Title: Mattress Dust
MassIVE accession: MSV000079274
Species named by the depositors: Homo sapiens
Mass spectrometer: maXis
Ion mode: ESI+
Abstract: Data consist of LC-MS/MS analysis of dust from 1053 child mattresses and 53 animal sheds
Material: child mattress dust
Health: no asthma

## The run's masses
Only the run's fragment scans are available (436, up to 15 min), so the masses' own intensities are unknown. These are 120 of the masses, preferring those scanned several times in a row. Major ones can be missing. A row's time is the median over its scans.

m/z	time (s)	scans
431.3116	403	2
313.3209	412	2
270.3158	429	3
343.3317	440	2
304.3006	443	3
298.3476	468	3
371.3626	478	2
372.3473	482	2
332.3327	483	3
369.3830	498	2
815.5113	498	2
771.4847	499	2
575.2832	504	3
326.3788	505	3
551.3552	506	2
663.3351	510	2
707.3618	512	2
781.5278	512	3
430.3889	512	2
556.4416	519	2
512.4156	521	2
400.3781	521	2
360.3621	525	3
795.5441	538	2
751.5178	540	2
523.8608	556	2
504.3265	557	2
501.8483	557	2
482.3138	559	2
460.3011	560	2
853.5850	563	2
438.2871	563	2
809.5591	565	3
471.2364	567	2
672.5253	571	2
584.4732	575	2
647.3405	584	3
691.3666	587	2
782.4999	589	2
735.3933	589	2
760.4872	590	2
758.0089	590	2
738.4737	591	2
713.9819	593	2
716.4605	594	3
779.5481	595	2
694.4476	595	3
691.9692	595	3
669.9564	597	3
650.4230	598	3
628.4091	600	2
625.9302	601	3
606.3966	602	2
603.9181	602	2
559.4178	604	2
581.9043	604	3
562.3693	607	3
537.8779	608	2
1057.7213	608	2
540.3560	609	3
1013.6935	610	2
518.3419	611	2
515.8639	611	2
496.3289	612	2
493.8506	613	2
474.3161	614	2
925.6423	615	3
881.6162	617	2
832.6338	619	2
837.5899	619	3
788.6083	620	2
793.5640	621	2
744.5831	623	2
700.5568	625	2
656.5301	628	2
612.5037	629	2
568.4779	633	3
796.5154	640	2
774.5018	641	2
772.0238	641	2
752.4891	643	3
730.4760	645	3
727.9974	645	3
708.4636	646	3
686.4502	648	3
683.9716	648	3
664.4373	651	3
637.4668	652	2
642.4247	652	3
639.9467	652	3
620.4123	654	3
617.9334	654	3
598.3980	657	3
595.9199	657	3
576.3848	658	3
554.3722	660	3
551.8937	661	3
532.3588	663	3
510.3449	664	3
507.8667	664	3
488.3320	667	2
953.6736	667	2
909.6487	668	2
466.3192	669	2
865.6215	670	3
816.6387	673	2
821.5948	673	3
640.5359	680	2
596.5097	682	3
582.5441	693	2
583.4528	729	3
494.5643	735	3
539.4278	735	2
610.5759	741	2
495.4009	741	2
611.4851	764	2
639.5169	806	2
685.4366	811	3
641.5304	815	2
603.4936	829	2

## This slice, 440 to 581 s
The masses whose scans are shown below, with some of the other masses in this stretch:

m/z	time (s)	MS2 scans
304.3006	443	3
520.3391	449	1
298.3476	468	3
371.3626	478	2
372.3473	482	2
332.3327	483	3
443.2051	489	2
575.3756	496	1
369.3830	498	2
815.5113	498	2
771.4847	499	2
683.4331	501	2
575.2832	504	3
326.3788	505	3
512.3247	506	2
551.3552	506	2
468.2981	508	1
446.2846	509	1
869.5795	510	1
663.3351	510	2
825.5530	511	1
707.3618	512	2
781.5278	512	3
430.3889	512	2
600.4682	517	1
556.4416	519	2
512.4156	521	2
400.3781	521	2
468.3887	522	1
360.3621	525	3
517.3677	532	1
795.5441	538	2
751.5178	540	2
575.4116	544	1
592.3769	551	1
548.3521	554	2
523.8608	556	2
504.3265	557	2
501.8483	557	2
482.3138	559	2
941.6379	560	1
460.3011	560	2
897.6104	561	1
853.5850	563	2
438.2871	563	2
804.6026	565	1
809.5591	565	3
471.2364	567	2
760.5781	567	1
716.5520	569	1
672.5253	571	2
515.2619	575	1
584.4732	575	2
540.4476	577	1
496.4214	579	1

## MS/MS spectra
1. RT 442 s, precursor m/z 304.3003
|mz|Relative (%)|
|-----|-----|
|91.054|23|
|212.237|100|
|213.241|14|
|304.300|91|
Benzododecinium, CCCCCCCCCCCC[N+](C)(C)Cc1ccccc1 or a close isomer (C21H38N, [M]+). Class: Benzene and substituted derivatives.
Fragment ions:
- 91.054 = C7H7+
- 212.237 = C14H30N+ (C7H8 lost)
- 304.300 = C21H38N+ (precursor)

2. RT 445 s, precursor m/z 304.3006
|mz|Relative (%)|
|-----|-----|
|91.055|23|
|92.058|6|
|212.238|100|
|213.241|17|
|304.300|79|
Benzododecinium, CCCCCCCCCCCC[N+](C)(C)Cc1ccccc1 or a close isomer (C21H38N, [M]+).
Fragment ions:
- 91.055 = C7H7+
- 212.238 = C14H30N+ (C7H8 lost)
- 304.300 = C21H38N+ (precursor)

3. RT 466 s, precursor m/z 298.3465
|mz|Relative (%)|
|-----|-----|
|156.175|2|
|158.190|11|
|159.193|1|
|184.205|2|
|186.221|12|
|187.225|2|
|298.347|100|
Composition C20H44N+; not identified further.
Fragment ions:
- 156.175 = C10H22N+
- 158.190 = C10H24N+
- 184.205 = C12H26N+
- 186.221 = C12H28N+
- 298.347 = C20H44N+ (precursor)

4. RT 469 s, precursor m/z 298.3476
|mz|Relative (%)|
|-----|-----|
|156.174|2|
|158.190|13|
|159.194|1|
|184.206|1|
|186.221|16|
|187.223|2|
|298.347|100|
Composition C20H44N+; not identified further.
Fragment ions:
- 156.174 = C10H22N+
- 158.190 = C10H24N+
- 184.206 = C12H26N+
- 186.221 = C12H28N+
- 298.347 = C20H44N+ (precursor)

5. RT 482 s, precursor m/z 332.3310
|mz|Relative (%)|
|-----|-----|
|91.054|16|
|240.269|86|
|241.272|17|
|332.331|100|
Benzyl-dimethyl-tetradecylammonium, CCCCCCCCCCCCCC[N+](C)(C)Cc1ccccc1 or a close isomer (C23H42N, [M]+). Class: Benzene and substituted derivatives.
Fragment ions:
- 91.054 = C7H7+
- 240.269 = C16H34N+ (C7H8 lost)
- 332.331 = C23H42N+ (precursor)

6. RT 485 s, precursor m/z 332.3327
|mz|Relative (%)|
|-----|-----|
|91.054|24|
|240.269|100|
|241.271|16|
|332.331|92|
Benzyl-dimethyl-tetradecylammonium, CCCCCCCCCCCCCC[N+](C)(C)Cc1ccccc1 or a close isomer (C23H42N, [M]+). Class: Benzene and substituted derivatives.
Fragment ions:
- 91.054 = C7H7+
- 240.269 = C16H34N+ (C7H8 lost)
- 332.331 = C23H42N+ (precursor)

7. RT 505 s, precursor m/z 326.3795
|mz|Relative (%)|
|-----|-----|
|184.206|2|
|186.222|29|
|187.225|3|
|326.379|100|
Didecyl-dimethylammonium, CCCCCCCCCC[N+](C)(C)CCCCCCCCCC or a close isomer (C22H48N, [M]+). Class: Organonitrogen compounds.
Fragment ions:
- 184.206 = C12H26N+
- 186.222 = C12H28N+
- 326.379 = C22H48N+ (precursor)

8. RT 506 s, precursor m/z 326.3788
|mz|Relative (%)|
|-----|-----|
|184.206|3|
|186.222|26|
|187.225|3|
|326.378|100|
Didecyl-dimethylammonium, CCCCCCCCCC[N+](C)(C)CCCCCCCCCC or a close isomer (C22H48N, [M]+).
Fragment ions:
- 184.206 = C12H26N+
- 186.222 = C12H28N+
- 326.378 = C22H48N+ (precursor)

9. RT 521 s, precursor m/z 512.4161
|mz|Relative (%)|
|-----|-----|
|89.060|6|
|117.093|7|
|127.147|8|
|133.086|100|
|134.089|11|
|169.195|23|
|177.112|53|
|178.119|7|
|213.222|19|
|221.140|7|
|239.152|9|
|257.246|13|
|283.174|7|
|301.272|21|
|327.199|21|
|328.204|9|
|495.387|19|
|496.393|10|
Tentatively Dodecylheptaglycol, CCCCCCCCCCCCOCCOCCOCCOCCOCCOCCOCCO or a related isomer (C26H54O8, [M+NH4]+).
Fragment ions:
- 89.060 = C4H9O2+
- 127.147 = C9H19+
- 169.195 = C12H25+
- 213.222 = C14H29O+
- 257.246 = C16H33O2+
- 283.174 = C12H27O7+
- 327.199 = C14H31O8+
- 495.387 = C26H55O8+ (NH3 lost)

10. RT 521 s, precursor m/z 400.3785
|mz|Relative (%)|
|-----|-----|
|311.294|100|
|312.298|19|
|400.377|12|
Tentatively 2-hydroxyethyl-dimethyl-(2-octadecanoyloxyethyl)azanium, CCCCCCCCCCCCCCCCCC(=O)OCC[N+](C)(C)CCO or a related isomer (C24H50NO3, [M]+).
Fragment ions:
- 311.294 = C20H39O2+ (C4H11NO lost)
- 400.377 = C24H50NO3+ (precursor)

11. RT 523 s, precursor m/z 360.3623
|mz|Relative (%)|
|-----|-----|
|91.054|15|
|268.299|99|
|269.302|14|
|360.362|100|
Cetalkonium, CCCCCCCCCCCCCCCC[N+](C)(C)Cc1ccccc1 or a close isomer (C25H46N, [M]+). Class: Benzene and substituted derivatives.
Fragment ions:
- 91.054 = C7H7+
- 268.299 = C18H38N+ (C7H8 lost)
- 360.362 = C25H46N+ (precursor)

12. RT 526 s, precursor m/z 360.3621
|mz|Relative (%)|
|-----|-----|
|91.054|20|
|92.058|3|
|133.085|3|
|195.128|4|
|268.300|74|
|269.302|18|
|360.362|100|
Cetalkonium, CCCCCCCCCCCCCCCC[N+](C)(C)Cc1ccccc1 or a close isomer (C25H46N, [M]+). Class: Benzene and substituted derivatives.
Fragment ions:
- 91.054 = C7H7+
- 268.300 = C18H38N+ (C7H8 lost)
- 360.362 = C25H46N+ (precursor)

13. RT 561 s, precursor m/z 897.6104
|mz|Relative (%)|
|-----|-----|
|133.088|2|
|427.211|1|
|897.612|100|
Ion formula probably C44H90NaO16+. Another ion of the same compound would help confirm this.

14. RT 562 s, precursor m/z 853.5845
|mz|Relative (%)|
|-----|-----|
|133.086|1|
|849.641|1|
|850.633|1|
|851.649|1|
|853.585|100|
Ion formula probably C42H86NaO15+. Another ion of the same compound would help confirm this.

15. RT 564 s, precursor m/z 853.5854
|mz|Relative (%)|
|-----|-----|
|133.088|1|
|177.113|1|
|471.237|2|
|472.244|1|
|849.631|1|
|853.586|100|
Ion formula probably C42H86NaO15+. Another ion of the same compound would help confirm this.

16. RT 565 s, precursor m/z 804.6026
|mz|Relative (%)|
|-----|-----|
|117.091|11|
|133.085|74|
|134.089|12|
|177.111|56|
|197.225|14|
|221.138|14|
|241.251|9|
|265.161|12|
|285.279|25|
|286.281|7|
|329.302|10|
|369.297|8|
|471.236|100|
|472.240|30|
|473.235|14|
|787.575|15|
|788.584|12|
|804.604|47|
Composition C40H86NO14+; not identified further. Class: Organooxygen compounds.
Fragment ions:
- 117.091 = C6H13O2+
- 197.225 = C14H29+
- 241.251 = C16H33O+
- 265.161 = C19H21O+
- 285.279 = C18H37O2+
- 329.302 = C20H41O3+
- 369.297 = C22H41O4+
- 787.575 = C40H83O14+ (NH3 lost)
- 804.604 = C40H86NO14+ (precursor)

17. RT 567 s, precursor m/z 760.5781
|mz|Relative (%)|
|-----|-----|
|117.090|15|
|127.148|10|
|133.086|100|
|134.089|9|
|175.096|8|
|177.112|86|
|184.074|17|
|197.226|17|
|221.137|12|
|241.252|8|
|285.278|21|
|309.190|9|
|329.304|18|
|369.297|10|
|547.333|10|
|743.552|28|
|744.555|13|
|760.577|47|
Tentatively CCCCCCCCCCCCCCOCCOCCOCCOCCOCCOCCOCCOCCOCCOCCOCCOCCO or a related isomer (C38H78O13, [M+NH4]+). Class: Organooxygen compounds.
Chance of each structure for C38H78O13 [M+NH4]+:
- CCCCCCCCCCCCCCOCCOCCOCCOCCOCCOCCOCCOCCOCCOCCOCCOCCO: 0.38
- something else: 0.62
Fragment ions:
- 117.090 = C6H13O2+
- 127.148 = C9H19+
- 175.096 = C8H15O4+
- 197.226 = C14H29+
- 241.252 = C16H33O+
- 285.278 = C18H37O2+
- 309.190 = C14H29O7+
- 329.304 = C20H41O3+
- 369.297 = C22H41O4+
- 547.333 = C24H51O13+
- 743.552 = C38H79O13+ (NH3 lost)
- 760.577 = C38H82NO13+ (precursor)

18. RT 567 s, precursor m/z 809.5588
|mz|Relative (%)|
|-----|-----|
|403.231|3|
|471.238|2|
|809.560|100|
C40H82NaO14+; most likely C40H82O14 as [M+Na]+. No structure assigned. Class: Organooxygen compounds. Another ion of the same compound would help confirm this.
Fragment ions:
- 471.238 = C20H39O12+
- 809.560 = C40H82NaO14+ (precursor)

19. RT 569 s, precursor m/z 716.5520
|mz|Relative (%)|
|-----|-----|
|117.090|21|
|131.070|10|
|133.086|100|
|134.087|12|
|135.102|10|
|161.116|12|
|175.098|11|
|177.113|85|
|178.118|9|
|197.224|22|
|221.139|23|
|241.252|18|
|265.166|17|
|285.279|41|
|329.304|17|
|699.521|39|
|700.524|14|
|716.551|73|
C36H78NO12+; most likely C36H74O12 as [M+NH4]+. No structure assigned. Class: Organooxygen compounds.
Chance of each structure for C36H74O12 [M+NH4]+:
- CCCCCCCCCCCCCCOCCOCCOCCOCCOCCOCCOCCOCCOCCOCCOCCO: 0.43
- something else: 0.57
Fragment ions:
- 117.090 = C6H13O2+
- 131.070 = C6H11O3+
- 135.102 = C6H15O3+
- 161.116 = C8H17O3+
- 175.098 = C8H15O4+
- 241.252 = C16H33O+
- 265.166 = C12H25O6+
- 285.279 = C18H37O2+
- 329.304 = C20H41O3+
- 699.521 = C36H75O12+ (NH3 lost)
- 716.551 = C36H78NO12+ (precursor)

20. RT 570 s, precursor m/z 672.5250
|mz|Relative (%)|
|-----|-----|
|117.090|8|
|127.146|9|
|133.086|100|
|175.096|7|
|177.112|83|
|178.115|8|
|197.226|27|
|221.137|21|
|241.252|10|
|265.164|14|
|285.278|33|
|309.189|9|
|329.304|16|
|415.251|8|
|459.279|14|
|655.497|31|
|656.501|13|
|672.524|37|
Tentatively CCCCCCCCCCCCCCOCCOCCOCCOCCOCCOCCOCCOCCOCCOCCO or a related isomer (C34H70O11, [M+NH4]+). Class: Organooxygen compounds.
Fragment ions:
- 117.090 = C6H13O2+
- 175.096 = C8H15O4+
- 197.226 = C14H29+
- 241.252 = C16H33O+
- 265.164 = C12H25O6+
- 285.278 = C18H37O2+
- 309.189 = C14H29O7+
- 329.304 = C20H41O3+
- 415.251 = C18H39O10+
- 459.279 = C20H43O11+
- 655.497 = C34H71O11+ (NH3 lost)
- 672.524 = C34H74NO11+ (precursor)

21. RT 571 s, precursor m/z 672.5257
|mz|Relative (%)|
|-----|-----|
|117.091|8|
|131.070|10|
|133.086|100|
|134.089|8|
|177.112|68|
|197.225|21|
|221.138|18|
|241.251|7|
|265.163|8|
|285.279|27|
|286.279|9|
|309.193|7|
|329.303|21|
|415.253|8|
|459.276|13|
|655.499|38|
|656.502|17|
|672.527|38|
Tentatively CCCCCCCCCCCCCCOCCOCCOCCOCCOCCOCCOCCOCCOCCOCCO or a related isomer (C34H70O11, [M+NH4]+). Class: Organooxygen compounds.
Fragment ions:
- 117.091 = C6H13O2+
- 131.070 = C6H11O3+
- 197.225 = C14H29+
- 241.251 = C16H33O+
- 265.163 = C12H25O6+
- 285.279 = C18H37O2+
- 329.303 = C20H41O3+
- 415.253 = C18H39O10+
- 459.276 = C20H43O11+
- 655.499 = C34H71O11+ (NH3 lost)
- 672.527 = C34H74NO11+ (precursor)

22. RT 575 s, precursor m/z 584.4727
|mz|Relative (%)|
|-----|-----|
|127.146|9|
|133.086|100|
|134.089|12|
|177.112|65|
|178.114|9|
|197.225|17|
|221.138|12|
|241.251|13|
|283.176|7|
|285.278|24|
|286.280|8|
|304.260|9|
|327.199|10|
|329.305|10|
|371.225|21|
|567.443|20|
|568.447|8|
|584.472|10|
Tentatively CCCCCCCCCCCCCCOCCOCCOCCOCCOCCOCCOCCOCCO or a related isomer (C30H62O9, [M+NH4]+). Class: Organooxygen compounds.
Fragment ions:
- 197.225 = C14H29+
- 241.251 = C16H33O+
- 283.176 = C12H27O7+
- 285.278 = C18H37O2+
- 327.199 = C14H31O8+
- 371.225 = C16H35O9+
- 567.443 = C30H63O9+ (NH3 lost)
- 584.472 = C30H66NO9+ (precursor)

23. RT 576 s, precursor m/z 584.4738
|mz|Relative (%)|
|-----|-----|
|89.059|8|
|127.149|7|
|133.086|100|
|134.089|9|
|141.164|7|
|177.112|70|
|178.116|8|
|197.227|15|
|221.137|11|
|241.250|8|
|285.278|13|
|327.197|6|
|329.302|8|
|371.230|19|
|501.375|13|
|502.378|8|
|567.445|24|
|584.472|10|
Tentatively CCCCCCCCCCCCCCOCCOCCOCCOCCOCCOCCOCCOCCO or a related isomer (C30H62O9, [M+NH4]+). Class: Organooxygen compounds.
Fragment ions:
- 89.059 = C4H9O2+
- 127.149 = C9H19+
- 141.164 = C10H21+
- 197.227 = C14H29+
- 241.250 = C16H33O+
- 285.278 = C18H37O2+
- 371.230 = C16H35O9+
- 567.445 = C30H63O9+ (NH3 lost)
- 584.472 = C30H66NO9+ (precursor)

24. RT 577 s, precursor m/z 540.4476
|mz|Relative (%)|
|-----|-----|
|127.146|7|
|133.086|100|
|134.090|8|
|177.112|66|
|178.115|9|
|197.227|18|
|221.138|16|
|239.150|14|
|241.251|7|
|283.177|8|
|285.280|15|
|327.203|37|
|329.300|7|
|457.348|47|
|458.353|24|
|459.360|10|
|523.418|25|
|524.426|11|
C28H62NO8+; most likely C28H58O8 as [M+NH4]+. No structure assigned. Class: Organooxygen compounds. A better scan would help confirm this.
Chance of each structure for C28H58O8 [M+NH4]+:
- CCCCCCCCCCCCCCOCCOCCOCCOCCOCCOCCOCCO: 0.36
- something else: 0.64
Fragment ions:
- 127.146 = C9H19+
- 197.227 = C14H29+
- 239.150 = C10H23O6+
- 241.251 = C16H33O+
- 283.177 = C12H27O7+
- 285.280 = C18H37O2+
- 327.203 = C14H31O8+
- 523.418 = C28H59O8+ (NH3 lost)

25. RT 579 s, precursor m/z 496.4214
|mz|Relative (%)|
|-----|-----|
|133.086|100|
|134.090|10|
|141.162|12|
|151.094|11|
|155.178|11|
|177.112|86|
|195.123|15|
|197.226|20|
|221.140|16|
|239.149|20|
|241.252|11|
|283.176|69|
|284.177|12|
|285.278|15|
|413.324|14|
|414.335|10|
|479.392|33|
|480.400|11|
C26H58NO7+; most likely C26H54O7 as [M+NH4]+. No structure assigned. A better scan would help confirm this.
Chance of each structure for C26H54O7 [M+NH4]+:
- 3,6,9,12,15,18-Hexaoxadotriacontan-1-ol, CCCCCCCCCCCCCCOCCOCCOCCOCCOCCOCCO: 0.42
- something else: 0.58
Fragment ions:
- 141.162 = C10H21+
- 155.178 = C11H23+
- 195.123 = C8H19O5+
- 197.226 = C14H29+
- 239.149 = C10H23O6+
- 241.252 = C16H33O+
- 283.176 = C12H27O7+
- 479.392 = C26H55O7+ (NH3 lost)

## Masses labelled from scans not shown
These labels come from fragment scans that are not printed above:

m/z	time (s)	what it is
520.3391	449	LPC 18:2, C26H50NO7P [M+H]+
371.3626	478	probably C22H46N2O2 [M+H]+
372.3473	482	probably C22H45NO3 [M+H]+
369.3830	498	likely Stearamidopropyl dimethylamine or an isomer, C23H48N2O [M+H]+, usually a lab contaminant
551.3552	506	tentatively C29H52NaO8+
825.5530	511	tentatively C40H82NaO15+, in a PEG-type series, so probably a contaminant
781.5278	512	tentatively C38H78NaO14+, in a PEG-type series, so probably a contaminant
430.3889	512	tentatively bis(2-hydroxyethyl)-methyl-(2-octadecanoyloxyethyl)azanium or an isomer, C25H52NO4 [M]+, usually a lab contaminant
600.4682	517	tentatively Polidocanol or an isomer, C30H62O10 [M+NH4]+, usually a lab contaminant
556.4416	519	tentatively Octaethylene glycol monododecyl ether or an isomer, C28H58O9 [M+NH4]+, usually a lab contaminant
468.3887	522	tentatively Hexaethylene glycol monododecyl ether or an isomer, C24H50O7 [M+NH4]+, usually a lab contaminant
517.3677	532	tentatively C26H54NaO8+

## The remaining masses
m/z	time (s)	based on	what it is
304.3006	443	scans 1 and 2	Benzododecinium or an isomer, C21H38N [M]+, usually a lab contaminant
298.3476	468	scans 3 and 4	C20H44N+
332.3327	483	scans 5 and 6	Benzyl-dimethyl-tetradecylammonium or an isomer, C23H42N [M]+, usually a lab contaminant
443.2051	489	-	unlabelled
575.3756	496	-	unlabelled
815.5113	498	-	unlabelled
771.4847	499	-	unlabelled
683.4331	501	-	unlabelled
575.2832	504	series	probably an ethoxylated polymer, in a series 44.026 Da apart in neutral mass
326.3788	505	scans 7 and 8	Didecyl-dimethylammonium or an isomer, C22H48N [M]+, usually a lab contaminant
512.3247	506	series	probably an ethoxylated polymer, in a series 44.026 Da apart in neutral mass
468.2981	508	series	probably an ethoxylated polymer, in a series 44.026 Da apart in neutral mass
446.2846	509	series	probably an ethoxylated polymer, in a series 44.026 Da apart in neutral mass
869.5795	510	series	probably an ethoxylated polymer, in a series 44.026 Da apart in neutral mass
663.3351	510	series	probably an ethoxylated polymer, in a series 44.026 Da apart in neutral mass
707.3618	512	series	probably an ethoxylated polymer, in a series 44.026 Da apart in neutral mass
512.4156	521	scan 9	tentatively Dodecylheptaglycol or an isomer, C26H54O8 [M+NH4]+, usually a lab contaminant
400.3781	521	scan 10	tentatively 2-hydroxyethyl-dimethyl-(2-octadecanoyloxyethyl)azanium or an isomer, C24H50NO3 [M]+, usually a lab contaminant
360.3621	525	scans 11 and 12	Cetalkonium or an isomer, C25H46N [M]+, usually a lab contaminant
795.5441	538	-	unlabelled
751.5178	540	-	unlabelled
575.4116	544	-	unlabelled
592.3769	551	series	probably an ethoxylated polymer, in a series 44.026 Da apart in neutral mass
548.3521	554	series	probably an ethoxylated polymer, in a series 44.026 Da apart in neutral mass
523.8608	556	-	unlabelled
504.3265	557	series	probably an ethoxylated polymer, in a series 44.026 Da apart in neutral mass
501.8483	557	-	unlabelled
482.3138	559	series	probably an ethoxylated polymer, in a series 44.026 Da apart in neutral mass
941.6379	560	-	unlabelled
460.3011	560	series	probably an ethoxylated polymer, in a series 44.026 Da apart in neutral mass
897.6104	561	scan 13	tentatively C44H90NaO16+
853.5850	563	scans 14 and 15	tentatively C42H86NaO15+
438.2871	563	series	probably an ethoxylated polymer, in a series 44.026 Da apart in neutral mass
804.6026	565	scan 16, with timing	probably [M+NH4]+ of the molecule that gives 809.5591 (C40H82O14)
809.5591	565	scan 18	probably C40H82O14 [M+Na]+
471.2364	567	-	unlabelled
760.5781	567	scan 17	tentatively CCCCCCCCCCCCCCOCCOCCOCCOCCOCCOCCOCCOCCOCCOCCOCCOCCO or an isomer, C38H78O13 [M+NH4]+, usually a lab contaminant
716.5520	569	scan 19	probably C36H74O12 [M+NH4]+, in a PEG-type series, so probably a contaminant
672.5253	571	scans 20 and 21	tentatively CCCCCCCCCCCCCCOCCOCCOCCOCCOCCOCCOCCOCCOCCOCCO or an isomer, C34H70O11 [M+NH4]+, usually a lab contaminant
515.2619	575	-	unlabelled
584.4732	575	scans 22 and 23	tentatively CCCCCCCCCCCCCCOCCOCCOCCOCCOCCOCCOCCOCCO or an isomer, C30H62O9 [M+NH4]+, usually a lab contaminant
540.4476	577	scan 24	probably C28H58O8 [M+NH4]+, in a PEG-type series, so probably a contaminant
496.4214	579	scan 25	probably C26H54O7 [M+NH4]+, in a PEG-type series, so probably a contaminant

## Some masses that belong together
- At 565 s, 2 masses probably come from one molecule, C40H82O14: 809.5591 [M+Na]+ and 804.6026 [M+NH4]+.